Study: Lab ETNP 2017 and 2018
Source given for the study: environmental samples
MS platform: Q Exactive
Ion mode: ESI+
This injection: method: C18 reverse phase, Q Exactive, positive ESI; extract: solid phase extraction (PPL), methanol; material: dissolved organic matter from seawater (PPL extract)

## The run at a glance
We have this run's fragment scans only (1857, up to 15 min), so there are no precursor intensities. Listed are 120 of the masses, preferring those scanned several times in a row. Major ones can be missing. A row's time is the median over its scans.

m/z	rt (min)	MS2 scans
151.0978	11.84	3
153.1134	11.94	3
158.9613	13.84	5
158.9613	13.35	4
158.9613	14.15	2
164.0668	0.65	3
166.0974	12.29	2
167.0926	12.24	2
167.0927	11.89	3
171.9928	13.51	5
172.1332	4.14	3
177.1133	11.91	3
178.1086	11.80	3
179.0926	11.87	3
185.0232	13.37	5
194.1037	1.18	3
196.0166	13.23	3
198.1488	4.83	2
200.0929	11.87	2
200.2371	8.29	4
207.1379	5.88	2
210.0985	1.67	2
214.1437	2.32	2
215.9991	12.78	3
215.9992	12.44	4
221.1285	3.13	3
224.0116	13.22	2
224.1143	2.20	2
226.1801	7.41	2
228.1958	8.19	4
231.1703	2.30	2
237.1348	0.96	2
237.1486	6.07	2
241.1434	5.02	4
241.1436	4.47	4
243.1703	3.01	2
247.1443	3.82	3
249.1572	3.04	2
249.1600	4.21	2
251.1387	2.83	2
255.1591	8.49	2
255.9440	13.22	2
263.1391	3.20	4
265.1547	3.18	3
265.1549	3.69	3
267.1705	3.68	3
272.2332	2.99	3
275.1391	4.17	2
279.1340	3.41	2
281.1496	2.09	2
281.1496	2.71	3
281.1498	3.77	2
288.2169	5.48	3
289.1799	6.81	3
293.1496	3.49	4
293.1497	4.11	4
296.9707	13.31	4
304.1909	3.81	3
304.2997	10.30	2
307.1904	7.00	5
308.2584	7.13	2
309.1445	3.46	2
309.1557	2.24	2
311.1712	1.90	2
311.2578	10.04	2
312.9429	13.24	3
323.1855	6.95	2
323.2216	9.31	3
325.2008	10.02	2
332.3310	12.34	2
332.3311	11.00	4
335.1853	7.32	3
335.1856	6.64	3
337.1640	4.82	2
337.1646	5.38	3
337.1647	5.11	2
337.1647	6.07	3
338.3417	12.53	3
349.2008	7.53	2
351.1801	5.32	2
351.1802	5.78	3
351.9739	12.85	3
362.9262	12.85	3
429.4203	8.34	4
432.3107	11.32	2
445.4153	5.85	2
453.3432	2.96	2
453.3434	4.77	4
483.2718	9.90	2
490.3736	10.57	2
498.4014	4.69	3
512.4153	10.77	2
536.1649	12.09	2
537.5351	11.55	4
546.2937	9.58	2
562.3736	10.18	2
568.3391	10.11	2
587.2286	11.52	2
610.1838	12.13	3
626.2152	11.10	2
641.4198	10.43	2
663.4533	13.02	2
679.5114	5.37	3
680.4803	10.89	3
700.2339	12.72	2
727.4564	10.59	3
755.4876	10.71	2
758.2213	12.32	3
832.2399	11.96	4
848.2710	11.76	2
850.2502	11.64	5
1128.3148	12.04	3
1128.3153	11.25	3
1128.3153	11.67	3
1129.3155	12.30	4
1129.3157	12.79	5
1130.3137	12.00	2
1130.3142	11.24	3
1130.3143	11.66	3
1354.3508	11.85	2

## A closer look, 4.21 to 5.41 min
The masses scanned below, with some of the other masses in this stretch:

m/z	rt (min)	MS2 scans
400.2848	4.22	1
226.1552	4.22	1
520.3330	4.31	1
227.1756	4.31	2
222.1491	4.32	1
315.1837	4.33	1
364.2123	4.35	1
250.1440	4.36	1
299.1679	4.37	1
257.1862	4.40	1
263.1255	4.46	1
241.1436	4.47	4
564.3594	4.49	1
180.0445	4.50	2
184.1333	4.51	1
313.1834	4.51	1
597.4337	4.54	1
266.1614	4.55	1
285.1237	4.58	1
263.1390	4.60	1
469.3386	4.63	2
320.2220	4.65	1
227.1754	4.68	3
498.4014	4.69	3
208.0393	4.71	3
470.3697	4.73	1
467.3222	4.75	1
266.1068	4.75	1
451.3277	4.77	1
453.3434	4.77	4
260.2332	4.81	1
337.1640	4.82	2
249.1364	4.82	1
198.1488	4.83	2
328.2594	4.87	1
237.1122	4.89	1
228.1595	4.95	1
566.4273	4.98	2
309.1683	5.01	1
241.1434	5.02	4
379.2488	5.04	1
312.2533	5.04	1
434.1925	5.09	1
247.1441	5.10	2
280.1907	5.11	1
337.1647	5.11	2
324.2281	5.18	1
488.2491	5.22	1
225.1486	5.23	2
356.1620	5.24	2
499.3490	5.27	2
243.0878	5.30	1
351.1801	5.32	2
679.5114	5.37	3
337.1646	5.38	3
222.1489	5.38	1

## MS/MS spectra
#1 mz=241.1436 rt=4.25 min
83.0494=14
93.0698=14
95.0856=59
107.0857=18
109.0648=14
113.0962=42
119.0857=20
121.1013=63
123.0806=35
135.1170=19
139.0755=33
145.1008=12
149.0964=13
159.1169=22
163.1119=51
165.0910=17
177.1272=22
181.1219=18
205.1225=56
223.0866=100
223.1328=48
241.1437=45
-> Ion C13H21O4+, likely [M+H]+ of C13H20O4; structure open. Estimated probability 0.84.
Peak assignments: m/z 241.1437 precursor; m/z 223.1328 C13H19O3+; m/z 205.1225 C13H17O2+; m/z 181.1219 C11H17O2+; m/z 177.1272 C12H17O+; m/z 165.0910 C10H13O2+; m/z 163.1119 C11H15O+; m/z 159.1169 C12H15+; m/z 149.0964 C10H13O+; m/z 145.1008 C11H13+; m/z 139.0755 C8H11O2+; m/z 135.1170 C10H15+; m/z 123.0806 C8H11O+; m/z 121.1013 C9H13+; m/z 119.0857 C9H11+; m/z 113.0962 C7H13O+; m/z 109.0648 C7H9O+; m/z 107.0857 C8H11+; m/z 95.0856 C7H11+; m/z 93.0698 C7H9+; m/z 83.0494 C5H7O+

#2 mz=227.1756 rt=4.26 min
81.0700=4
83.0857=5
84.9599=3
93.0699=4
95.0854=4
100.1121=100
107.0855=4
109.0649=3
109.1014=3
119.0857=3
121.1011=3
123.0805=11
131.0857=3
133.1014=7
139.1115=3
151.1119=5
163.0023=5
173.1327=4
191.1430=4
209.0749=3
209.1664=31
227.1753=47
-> Best ion formula, uncertain: C12H23N2O2+. Estimated probability 0.84.
Peak assignments: m/z 227.1753 precursor; m/z 151.1119 C10H15O+; m/z 133.1014 C10H13+; m/z 123.0805 C8H11O+; m/z 107.0855 C8H11+; m/z 100.1121 C6H14N+; m/z 93.0699 C7H9+; m/z 83.0857 C6H11+

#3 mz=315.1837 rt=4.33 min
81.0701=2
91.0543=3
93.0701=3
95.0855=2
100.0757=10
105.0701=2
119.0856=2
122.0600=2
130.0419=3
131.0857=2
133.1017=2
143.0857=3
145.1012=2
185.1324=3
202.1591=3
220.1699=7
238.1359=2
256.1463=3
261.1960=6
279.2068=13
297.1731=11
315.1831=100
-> Losses from the precursor: H2O to 297.1731, HCl to 279.2068. Small ions: 145.1012 C11H13+, 143.0857 C11H11+, 133.1017 C10H13+, 131.0857 C10H11+, 122.0600 C7H8NO+, 119.0856 C9H11+, 105.0701 C8H9+, 100.0757 C5H10NO+, 95.0855 C7H11+, 93.0701 C7H9+, 91.0543 C7H7+, 81.0701 C6H9+. Often a marker: 91.0543 (benzyl or tropylium); isomers are possible.

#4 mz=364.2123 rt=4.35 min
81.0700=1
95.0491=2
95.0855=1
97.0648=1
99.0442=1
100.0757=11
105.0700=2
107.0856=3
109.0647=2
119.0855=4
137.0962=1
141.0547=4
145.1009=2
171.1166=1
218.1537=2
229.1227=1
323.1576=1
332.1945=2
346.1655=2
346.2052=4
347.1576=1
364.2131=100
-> Best ion formula, uncertain: C20H30NO5+. This scan alone may not settle the call. Estimated probability 0.90.
Peak assignments: m/z 364.2131 precursor; m/z 229.1227 C15H17O2+; m/z 218.1537 C14H20NO+; m/z 171.1166 C13H15+; m/z 145.1009 C11H13+; m/z 141.0547 C7H9O3+; m/z 137.0962 C9H13O+; m/z 119.0855 C9H11+; m/z 109.0647 C7H9O+; m/z 107.0856 C8H11+; m/z 105.0700 C8H9+; m/z 100.0757 C5H10NO+; m/z 99.0442 C5H7O2+; m/z 97.0648 C6H9O+; m/z 95.0855 C7H11+; m/z 95.0491 C6H7O+; m/z 81.0700 C6H9+

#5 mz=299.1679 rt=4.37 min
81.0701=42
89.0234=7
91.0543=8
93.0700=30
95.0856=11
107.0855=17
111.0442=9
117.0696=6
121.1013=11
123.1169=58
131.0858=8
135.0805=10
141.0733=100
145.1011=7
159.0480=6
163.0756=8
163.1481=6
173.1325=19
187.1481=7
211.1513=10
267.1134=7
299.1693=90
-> Small ions: 163.1481 C12H19+, 135.0805 C9H11O+, 123.1169 C9H15+, 121.1013 C9H13+, 111.0442 C6H7O2+, 107.0855 C8H11+, 95.0856 C7H11+, 93.0700 C7H9+, 91.0543 C7H7+, 89.0234 C3H5O3+, 81.0701 C6H9+. Candidate ion formulas, none certain: C16H27O3S+ 0.49.

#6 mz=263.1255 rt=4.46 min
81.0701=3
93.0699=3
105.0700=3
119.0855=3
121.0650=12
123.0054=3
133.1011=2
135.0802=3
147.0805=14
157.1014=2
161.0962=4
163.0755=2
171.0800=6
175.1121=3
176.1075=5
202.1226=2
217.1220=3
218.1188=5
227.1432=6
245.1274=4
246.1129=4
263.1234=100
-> This mass peaks at the same time as that of scan 1, and the two masses fit one molecule, C13H20O4, as [M+H]+ there and [M+Na]+ here. Without that clue: Small ions: 171.0800 C12H11O+, 135.0802 C9H11O+, 133.1011 C10H13+, 121.0650 C8H9O+, 119.0855 C9H11+, 105.0700 C8H9+, 93.0699 C7H9+, 81.0701 C6H9+.

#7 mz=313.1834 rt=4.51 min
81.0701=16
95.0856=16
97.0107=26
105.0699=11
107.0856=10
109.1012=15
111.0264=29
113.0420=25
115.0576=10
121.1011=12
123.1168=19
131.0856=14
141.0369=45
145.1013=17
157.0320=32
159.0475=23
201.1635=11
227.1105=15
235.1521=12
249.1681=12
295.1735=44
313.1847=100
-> Best ion formula, uncertain: C17H29O3S+. Estimated probability 0.85.
Peak assignments: m/z 313.1847 precursor; m/z 295.1735 C17H27O2S+; m/z 249.1681 C16H25S+; m/z 235.1521 C15H23S+; m/z 227.1105 C12H19O2S+; m/z 201.1635 C15H21+; m/z 159.0475 C7H11O2S+; m/z 157.0320 C7H9O2S+; m/z 145.1013 C11H13+; m/z 141.0369 C7H9OS+; m/z 131.0856 C10H11+; m/z 123.1168 C9H15+; m/z 121.1011 C9H13+; m/z 115.0576 C6H11S+; m/z 113.0420 C6H9S+; m/z 111.0264 C6H7S+; m/z 109.1012 C8H13+; m/z 107.0856 C8H11+; m/z 105.0699 C8H9+; m/z 97.0107 C5H5S+; m/z 95.0856 C7H11+; m/z 81.0701 C6H9+

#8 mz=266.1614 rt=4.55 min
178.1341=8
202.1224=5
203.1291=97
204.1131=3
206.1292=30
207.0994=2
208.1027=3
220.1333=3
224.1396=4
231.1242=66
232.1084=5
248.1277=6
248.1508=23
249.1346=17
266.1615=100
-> Ion C12H20N5O2+, likely [M+H]+ of C12H19N5O2; structure open. Estimated probability 0.76.
Peak assignments: m/z 266.1615 precursor; m/z 249.1346 C12H17N4O2+; m/z 248.1508 C12H18N5O+; m/z 231.1242 C12H15N4O+; m/z 206.1292 C11H16N3O+; m/z 203.1291 C11H15N4+; m/z 178.1341 C10H16N3+

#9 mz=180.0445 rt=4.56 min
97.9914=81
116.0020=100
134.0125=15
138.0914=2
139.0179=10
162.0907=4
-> Reads as calcium adduct ion (CaC6H10N3O+). Estimated probability 0.90.

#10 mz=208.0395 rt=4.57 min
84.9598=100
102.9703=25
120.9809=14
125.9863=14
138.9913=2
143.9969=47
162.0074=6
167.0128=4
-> Reads as calcium adduct ion (CaC7H10N3O2+). Estimated probability 0.80.

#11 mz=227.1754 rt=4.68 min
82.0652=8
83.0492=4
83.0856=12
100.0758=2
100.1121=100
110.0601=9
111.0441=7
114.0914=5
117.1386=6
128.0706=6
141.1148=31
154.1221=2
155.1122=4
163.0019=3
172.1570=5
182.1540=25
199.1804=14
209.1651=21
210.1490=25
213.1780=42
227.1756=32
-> Ion C12H23N2O2+, likely [M+H]+ of C12H22N2O2; structure open. Estimated probability 0.75.
Chance of each structure for C12H22N2O2 [M+H]+: 1,8-diazacyclotetradecane-2,7-dione, O=C1CCCCC(=O)NCCCCCCN1: 0.42; other: 0.58
Peak assignments: m/z 227.1756 precursor; m/z 210.1490 C12H20NO2+; m/z 209.1651 C12H21N2O+; m/z 199.1804 C11H23N2O+; m/z 182.1540 C11H20NO+; m/z 128.0706 C6H10NO2+; m/z 117.1386 C6H17N2+; m/z 114.0914 C6H12NO+; m/z 111.0441 C6H7O2+; m/z 110.0601 C6H8NO+; m/z 100.1121 C6H14N+; m/z 83.0856 C6H11+; m/z 83.0492 C5H7O+; m/z 82.0652 C5H8N+

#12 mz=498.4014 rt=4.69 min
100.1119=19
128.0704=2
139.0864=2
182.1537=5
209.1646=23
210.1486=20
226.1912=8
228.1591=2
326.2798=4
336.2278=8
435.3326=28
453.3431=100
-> Losses from the precursor: C2H7N to 453.3431. Small ions: 100.1119 C6H14N+.

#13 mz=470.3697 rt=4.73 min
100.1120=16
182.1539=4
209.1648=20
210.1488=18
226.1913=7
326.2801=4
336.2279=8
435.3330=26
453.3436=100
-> [M+NH4]+ of C24H44N4O4; best candidate, uncertain: O=C1CCCCC(=O)NCCCCCCNC(=O)CCCCC(=O)NCCCCCCN1. Estimated probability 0.68. Likely class: Lactams.
Chance of each structure for C24H44N4O4 [M+NH4]+: O=C1CCCCC(=O)NCCCCCCNC(=O)CCCCC(=O)NCCCCCCN1: 0.68; other: 0.32
Peak assignments: m/z 453.3436 C24H45N4O4+; m/z 435.3330 C24H43N4O3+; m/z 226.1913 C12H24N3O+; m/z 210.1488 C12H20NO2+; m/z 209.1648 C12H21N2O+; m/z 182.1539 C11H20NO+; m/z 100.1120 C6H14N+

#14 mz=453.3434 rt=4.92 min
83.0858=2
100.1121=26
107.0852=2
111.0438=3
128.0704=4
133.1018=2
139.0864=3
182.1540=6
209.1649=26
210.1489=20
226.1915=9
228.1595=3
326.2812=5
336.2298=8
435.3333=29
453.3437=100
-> Elutes with scan 13, and the two masses fit one molecule, C24H44N4O4, as [M+NH4]+ there and [M+H]+ here. So this ion is probably C24H45N4O4+.
Peak assignments: m/z 453.3437 precursor; m/z 435.3333 C24H43N4O3+; m/z 336.2298 C20H32O4+•; m/z 228.1595 C12H22NO3+; m/z 226.1915 C12H24N3O+; m/z 210.1489 C12H20NO2+; m/z 209.1649 C12H21N2O+; m/z 182.1540 C11H20NO+; m/z 139.0864 C7H11N2O+; m/z 133.1018 C10H13+; m/z 128.0704 C6H10NO2+; m/z 111.0438 C6H7O2+; m/z 107.0852 C8H11+; m/z 100.1121 C6H14N+; m/z 83.0858 C6H11+

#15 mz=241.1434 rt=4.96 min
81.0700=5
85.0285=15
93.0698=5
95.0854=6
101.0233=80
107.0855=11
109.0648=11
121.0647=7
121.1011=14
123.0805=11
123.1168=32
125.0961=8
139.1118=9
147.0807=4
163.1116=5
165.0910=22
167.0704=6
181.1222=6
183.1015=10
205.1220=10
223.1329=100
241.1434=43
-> Ion C13H21O4+, likely [M+H]+ of C13H20O4; structure open. Estimated probability 0.95.
Peak assignments: m/z 241.1434 precursor; m/z 223.1329 C13H19O3+; m/z 205.1220 C13H17O2+; m/z 183.1015 C10H15O3+; m/z 181.1222 C11H17O2+; m/z 167.0704 C9H11O3+; m/z 165.0910 C10H13O2+; m/z 163.1116 C11H15O+; m/z 147.0807 C10H11O+; m/z 139.1118 C9H15O+; m/z 125.0961 C8H13O+; m/z 123.1168 C9H15+; m/z 123.0805 C8H11O+; m/z 121.1011 C9H13+; m/z 121.0647 C8H9O+; m/z 109.0648 C7H9O+; m/z 107.0855 C8H11+; m/z 101.0233 C4H5O3+; m/z 95.0854 C7H11+; m/z 93.0698 C7H9+; m/z 85.0285 C4H5O2+; m/z 81.0700 C6H9+

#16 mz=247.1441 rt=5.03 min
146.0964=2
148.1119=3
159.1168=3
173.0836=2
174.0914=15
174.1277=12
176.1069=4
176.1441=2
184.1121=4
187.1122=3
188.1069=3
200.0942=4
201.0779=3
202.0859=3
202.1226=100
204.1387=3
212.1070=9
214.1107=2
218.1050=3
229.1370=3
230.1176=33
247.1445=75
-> Composition C14H19N2O2+; not identified further. Estimated probability 1.00.
Peak assignments: m/z 247.1445 precursor; m/z 230.1176 C14H16NO2+; m/z 212.1070 C14H14NO+; m/z 202.1226 C13H16NO+; m/z 184.1121 C13H14N+; m/z 174.1277 C12H16N+; m/z 174.0914 C11H12NO+

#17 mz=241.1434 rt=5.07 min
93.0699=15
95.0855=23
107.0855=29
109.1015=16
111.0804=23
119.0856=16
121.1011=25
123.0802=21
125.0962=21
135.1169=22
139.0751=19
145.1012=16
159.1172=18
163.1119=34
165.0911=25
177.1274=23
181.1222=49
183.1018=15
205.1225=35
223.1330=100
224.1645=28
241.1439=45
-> Ion C13H21O4+, likely [M+H]+ of C13H20O4; structure open. Estimated probability 0.82.
Peak assignments: m/z 241.1439 precursor; m/z 223.1330 C13H19O3+; m/z 205.1225 C13H17O2+; m/z 183.1018 C10H15O3+; m/z 181.1222 C11H17O2+; m/z 177.1274 C12H17O+; m/z 165.0911 C10H13O2+; m/z 163.1119 C11H15O+; m/z 159.1172 C12H15+; m/z 145.1012 C11H13+; m/z 139.0751 C8H11O2+; m/z 135.1169 C10H15+; m/z 125.0962 C8H13O+; m/z 123.0802 C8H11O+; m/z 121.1011 C9H13+; m/z 119.0856 C9H11+; m/z 111.0804 C7H11O+; m/z 109.1015 C8H13+; m/z 107.0855 C8H11+; m/z 95.0855 C7H11+; m/z 93.0699 C7H9+

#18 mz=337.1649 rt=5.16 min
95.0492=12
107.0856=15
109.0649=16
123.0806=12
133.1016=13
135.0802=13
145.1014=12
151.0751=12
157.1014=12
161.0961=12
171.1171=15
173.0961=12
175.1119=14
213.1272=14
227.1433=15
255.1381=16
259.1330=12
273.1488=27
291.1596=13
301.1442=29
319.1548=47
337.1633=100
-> Ion C18H25O6+, likely [M+H]+ of C18H24O6; structure open. Estimated probability 0.87.
Peak assignments: m/z 337.1633 precursor; m/z 319.1548 C18H23O5+; m/z 301.1442 C18H21O4+; m/z 291.1596 C17H23O4+; m/z 273.1488 C17H21O3+; m/z 259.1330 C16H19O3+; m/z 255.1381 C17H19O2+; m/z 227.1433 C16H19O+; m/z 213.1272 C15H17O+; m/z 175.1119 C12H15O+; m/z 173.0961 C12H13O+; m/z 171.1171 C13H15+; m/z 161.0961 C11H13O+; m/z 157.1014 C12H13+; m/z 151.0751 C9H11O2+; m/z 145.1014 C11H13+; m/z 135.0802 C9H11O+; m/z 133.1016 C10H13+; m/z 123.0806 C8H11O+; m/z 109.0649 C7H9O+; m/z 107.0856 C8H11+; m/z 95.0492 C6H7O+

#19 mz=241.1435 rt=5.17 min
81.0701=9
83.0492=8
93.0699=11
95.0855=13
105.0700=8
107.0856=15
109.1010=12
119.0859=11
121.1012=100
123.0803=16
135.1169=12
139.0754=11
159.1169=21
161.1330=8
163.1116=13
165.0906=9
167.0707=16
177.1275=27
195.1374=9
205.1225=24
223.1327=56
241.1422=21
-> Ion C13H21O4+, likely [M+H]+ of C13H20O4; structure open. Estimated probability 0.96.
Peak assignments: m/z 241.1422 precursor; m/z 223.1327 C13H19O3+; m/z 205.1225 C13H17O2+; m/z 195.1374 C12H19O2+; m/z 177.1275 C12H17O+; m/z 167.0707 C9H11O3+; m/z 165.0906 C10H13O2+; m/z 163.1116 C11H15O+; m/z 161.1330 C12H17+; m/z 159.1169 C12H15+; m/z 139.0754 C8H11O2+; m/z 135.1169 C10H15+; m/z 123.0803 C8H11O+; m/z 121.1012 C9H13+; m/z 119.0859 C9H11+; m/z 109.1010 C8H13+; m/z 107.0856 C8H11+; m/z 105.0700 C8H9+; m/z 95.0855 C7H11+; m/z 93.0699 C7H9+; m/z 83.0492 C5H7O+; m/z 81.0701 C6H9+

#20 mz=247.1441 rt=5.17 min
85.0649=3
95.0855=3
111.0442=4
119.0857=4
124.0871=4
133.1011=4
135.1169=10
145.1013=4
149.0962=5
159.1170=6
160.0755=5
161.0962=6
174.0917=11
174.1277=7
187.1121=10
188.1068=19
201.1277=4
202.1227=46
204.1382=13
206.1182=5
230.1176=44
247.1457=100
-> Composition C14H19N2O2+; not identified further. Estimated probability 0.97.
Peak assignments: m/z 247.1457 precursor; m/z 230.1176 C14H16NO2+; m/z 206.1182 C12H16NO2+; m/z 204.1382 C13H18NO+; m/z 202.1227 C13H16NO+; m/z 188.1068 C12H14NO+; m/z 187.1121 C13H15O+; m/z 174.1277 C12H16N+; m/z 174.0917 C11H12NO+; m/z 161.0962 C11H13O+; m/z 160.0755 C10H10NO+; m/z 159.1170 C12H15+; m/z 149.0962 C10H13O+; m/z 145.1013 C11H13+; m/z 135.1169 C10H15+; m/z 133.1011 C10H13+; m/z 119.0857 C9H11+; m/z 111.0442 C6H7O2+; m/z 95.0855 C7H11+; m/z 85.0649 C5H9O+

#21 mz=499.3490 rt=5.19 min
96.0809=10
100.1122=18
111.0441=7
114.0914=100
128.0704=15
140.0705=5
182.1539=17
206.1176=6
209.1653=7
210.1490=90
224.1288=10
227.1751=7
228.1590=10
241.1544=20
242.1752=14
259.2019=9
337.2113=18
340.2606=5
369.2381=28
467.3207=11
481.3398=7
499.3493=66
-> Ion C25H47N4O6+, likely [M+H]+ of C25H46N4O6; structure open. Estimated probability 1.00. Likely class: Fatty Acyls.
Peak assignments: m/z 499.3493 precursor; m/z 481.3398 C25H45N4O5+; m/z 369.2381 C19H33N2O5+; m/z 337.2113 C18H29N2O4+; m/z 259.2019 C13H27N2O3+; m/z 242.1752 C13H24NO3+; m/z 241.1544 C12H21N2O3+; m/z 228.1590 C12H22NO3+; m/z 227.1751 C12H23N2O2+; m/z 224.1288 C12H18NO3+; m/z 210.1490 C12H20NO2+; m/z 209.1653 C12H21N2O+; m/z 206.1176 C12H16NO2+; m/z 182.1539 C11H20NO+; m/z 140.0705 C7H10NO2+; m/z 128.0704 C6H10NO2+; m/z 114.0914 C6H12NO+; m/z 111.0441 C6H7O2+; m/z 100.1122 C6H14N+; m/z 96.0809 C6H10N+

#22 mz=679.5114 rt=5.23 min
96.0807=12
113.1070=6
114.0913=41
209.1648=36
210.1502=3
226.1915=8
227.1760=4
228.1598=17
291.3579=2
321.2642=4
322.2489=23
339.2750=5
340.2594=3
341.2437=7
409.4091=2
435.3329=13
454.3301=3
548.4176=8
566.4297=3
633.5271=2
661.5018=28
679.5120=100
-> Composition C36H67N6O6+; not identified further. Estimated probability 0.90.
Peak assignments: m/z 679.5120 precursor; m/z 661.5018 C36H65N6O5+; m/z 548.4176 C30H54N5O4+; m/z 435.3329 C24H43N4O3+; m/z 341.2437 C18H33N2O4+; m/z 340.2594 C18H34N3O3+; m/z 339.2750 C18H35N4O2+; m/z 322.2489 C18H32N3O2+; m/z 228.1598 C12H22NO3+; m/z 227.1760 C12H23N2O2+; m/z 226.1915 C12H24N3O+; m/z 209.1648 C12H21N2O+; m/z 114.0913 C6H12NO+; m/z 113.1070 C6H13N2+; m/z 96.0807 C6H10N+

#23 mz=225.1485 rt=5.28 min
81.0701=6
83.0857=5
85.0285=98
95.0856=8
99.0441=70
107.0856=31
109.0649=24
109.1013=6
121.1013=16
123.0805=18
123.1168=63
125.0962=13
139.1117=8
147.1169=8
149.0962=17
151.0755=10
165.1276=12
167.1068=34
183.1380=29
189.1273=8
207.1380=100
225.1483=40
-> Composition C13H21O3+; not identified further. Estimated probability 1.00.
Peak assignments: m/z 225.1483 precursor; m/z 207.1380 C13H19O2+; m/z 189.1273 C13H17O+; m/z 183.1380 C11H19O2+; m/z 167.1068 C10H15O2+; m/z 165.1276 C11H17O+; m/z 151.0755 C9H11O2+; m/z 149.0962 C10H13O+; m/z 147.1169 C11H15+; m/z 139.1117 C9H15O+; m/z 125.0962 C8H13O+; m/z 123.1168 C9H15+; m/z 123.0805 C8H11O+; m/z 121.1013 C9H13+; m/z 109.1013 C8H13+; m/z 109.0649 C7H9O+; m/z 107.0856 C8H11+; m/z 99.0441 C5H7O2+; m/z 95.0856 C7H11+; m/z 85.0285 C4H5O2+; m/z 83.0857 C6H11+; m/z 81.0701 C6H9+

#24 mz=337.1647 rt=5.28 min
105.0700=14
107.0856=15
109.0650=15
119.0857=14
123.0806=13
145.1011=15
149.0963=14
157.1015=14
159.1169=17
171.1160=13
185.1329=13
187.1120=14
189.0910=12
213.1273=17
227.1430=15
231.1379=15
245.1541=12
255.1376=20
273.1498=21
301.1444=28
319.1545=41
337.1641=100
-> Ion C18H25O6+, likely [M+H]+ of C18H24O6; structure open. Estimated probability 0.91.
Peak assignments: m/z 337.1641 precursor; m/z 319.1545 C18H23O5+; m/z 301.1444 C18H21O4+; m/z 255.1376 C17H19O2+; m/z 245.1541 C16H21O2+; m/z 231.1379 C15H19O2+; m/z 227.1430 C16H19O+; m/z 213.1273 C15H17O+; m/z 189.0910 C12H13O2+; m/z 187.1120 C13H15O+; m/z 185.1329 C14H17+; m/z 171.1160 C13H15+; m/z 159.1169 C12H15+; m/z 157.1015 C12H13+; m/z 149.0963 C10H13O+; m/z 145.1011 C11H13+; m/z 123.0806 C8H11O+; m/z 119.0857 C9H11+; m/z 109.0650 C7H9O+; m/z 107.0856 C8H11+; m/z 105.0700 C8H9+

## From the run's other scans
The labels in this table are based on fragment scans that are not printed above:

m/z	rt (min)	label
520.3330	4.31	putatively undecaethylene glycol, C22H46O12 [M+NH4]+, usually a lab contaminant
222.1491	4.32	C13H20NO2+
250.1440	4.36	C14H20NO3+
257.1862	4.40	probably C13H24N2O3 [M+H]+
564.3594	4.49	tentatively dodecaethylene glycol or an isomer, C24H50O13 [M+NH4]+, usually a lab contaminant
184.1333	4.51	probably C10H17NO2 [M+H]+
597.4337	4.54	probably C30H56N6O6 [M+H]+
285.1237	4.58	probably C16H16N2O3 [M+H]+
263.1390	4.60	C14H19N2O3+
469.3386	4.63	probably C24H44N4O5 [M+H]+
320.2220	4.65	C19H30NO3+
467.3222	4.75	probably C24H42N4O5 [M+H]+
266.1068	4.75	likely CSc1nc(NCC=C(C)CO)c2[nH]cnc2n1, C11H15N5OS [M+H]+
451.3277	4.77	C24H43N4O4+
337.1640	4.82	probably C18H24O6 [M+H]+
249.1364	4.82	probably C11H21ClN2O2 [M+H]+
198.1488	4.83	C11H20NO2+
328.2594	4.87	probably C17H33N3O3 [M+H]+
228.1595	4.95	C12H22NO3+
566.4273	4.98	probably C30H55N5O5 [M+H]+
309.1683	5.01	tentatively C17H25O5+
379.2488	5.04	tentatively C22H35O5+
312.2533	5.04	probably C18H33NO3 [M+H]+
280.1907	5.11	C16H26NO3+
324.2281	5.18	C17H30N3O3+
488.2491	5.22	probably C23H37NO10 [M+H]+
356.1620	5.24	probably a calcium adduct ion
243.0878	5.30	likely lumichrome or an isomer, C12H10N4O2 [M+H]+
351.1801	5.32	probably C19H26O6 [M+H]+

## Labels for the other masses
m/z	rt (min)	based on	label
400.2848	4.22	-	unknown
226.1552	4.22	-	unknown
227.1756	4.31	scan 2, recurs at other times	tentatively C12H23N2O2+ (perhaps background, or a peak's tail)
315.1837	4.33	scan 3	unknown
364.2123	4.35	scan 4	tentatively C20H30NO5+
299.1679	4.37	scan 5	unknown
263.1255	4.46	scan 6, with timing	probably [M+Na]+ of the molecule that gives 241.1436 (C13H20O4)
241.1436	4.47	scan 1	probably C13H20O4 [M+H]+
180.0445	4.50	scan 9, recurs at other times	probably a calcium adduct ion (perhaps background, or a peak's tail)
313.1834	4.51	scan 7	tentatively C17H29O3S+
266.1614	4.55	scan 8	probably C12H19N5O2 [M+H]+
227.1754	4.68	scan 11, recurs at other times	probably C12H22N2O2 [M+H]+ (perhaps background, or a peak's tail)
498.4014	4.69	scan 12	unknown
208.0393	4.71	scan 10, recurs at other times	probably a calcium adduct ion (perhaps background, or a peak's tail)
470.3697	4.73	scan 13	tentatively O=C1CCCCC(=O)NCCCCCCNC(=O)CCCCC(=O)NCCCCCCN1, C24H44N4O4 [M+NH4]+, usually a lab contaminant
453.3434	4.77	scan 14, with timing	probably [M+H]+ of the molecule that gives 470.3697 (tentatively O=C1CCCCC(=O)NCCCCCCNC(=O)CCCCC(=O)NCCCCCCN1), usually a lab contaminant
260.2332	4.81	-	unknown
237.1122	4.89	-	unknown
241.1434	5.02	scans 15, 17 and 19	probably C13H20O4 [M+H]+
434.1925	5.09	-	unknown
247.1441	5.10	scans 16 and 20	C14H19N2O2+
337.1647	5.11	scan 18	probably C18H24O6 [M+H]+
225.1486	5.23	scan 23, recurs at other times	C13H21O3+ (perhaps background, or a peak's tail)
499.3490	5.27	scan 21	probably C25H46N4O6 [M+H]+
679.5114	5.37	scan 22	C36H67N6O6+
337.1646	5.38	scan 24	probably C18H24O6 [M+H]+
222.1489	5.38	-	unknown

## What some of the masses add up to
- At 4.47 min, 2 masses probably come from one molecule, C13H20O4: 241.1436 [M+H]+ and 263.1255 [M+Na]+.
- At 4.73 min, 2 masses probably come from one molecule, tentatively O=C1CCCCC(=O)NCCCCCCNC(=O)CCCCC(=O)NCCCCCCN1 (C24H44N4O4), usually a lab contaminant: 470.3697 [M+NH4]+ and 453.3434 [M+H]+.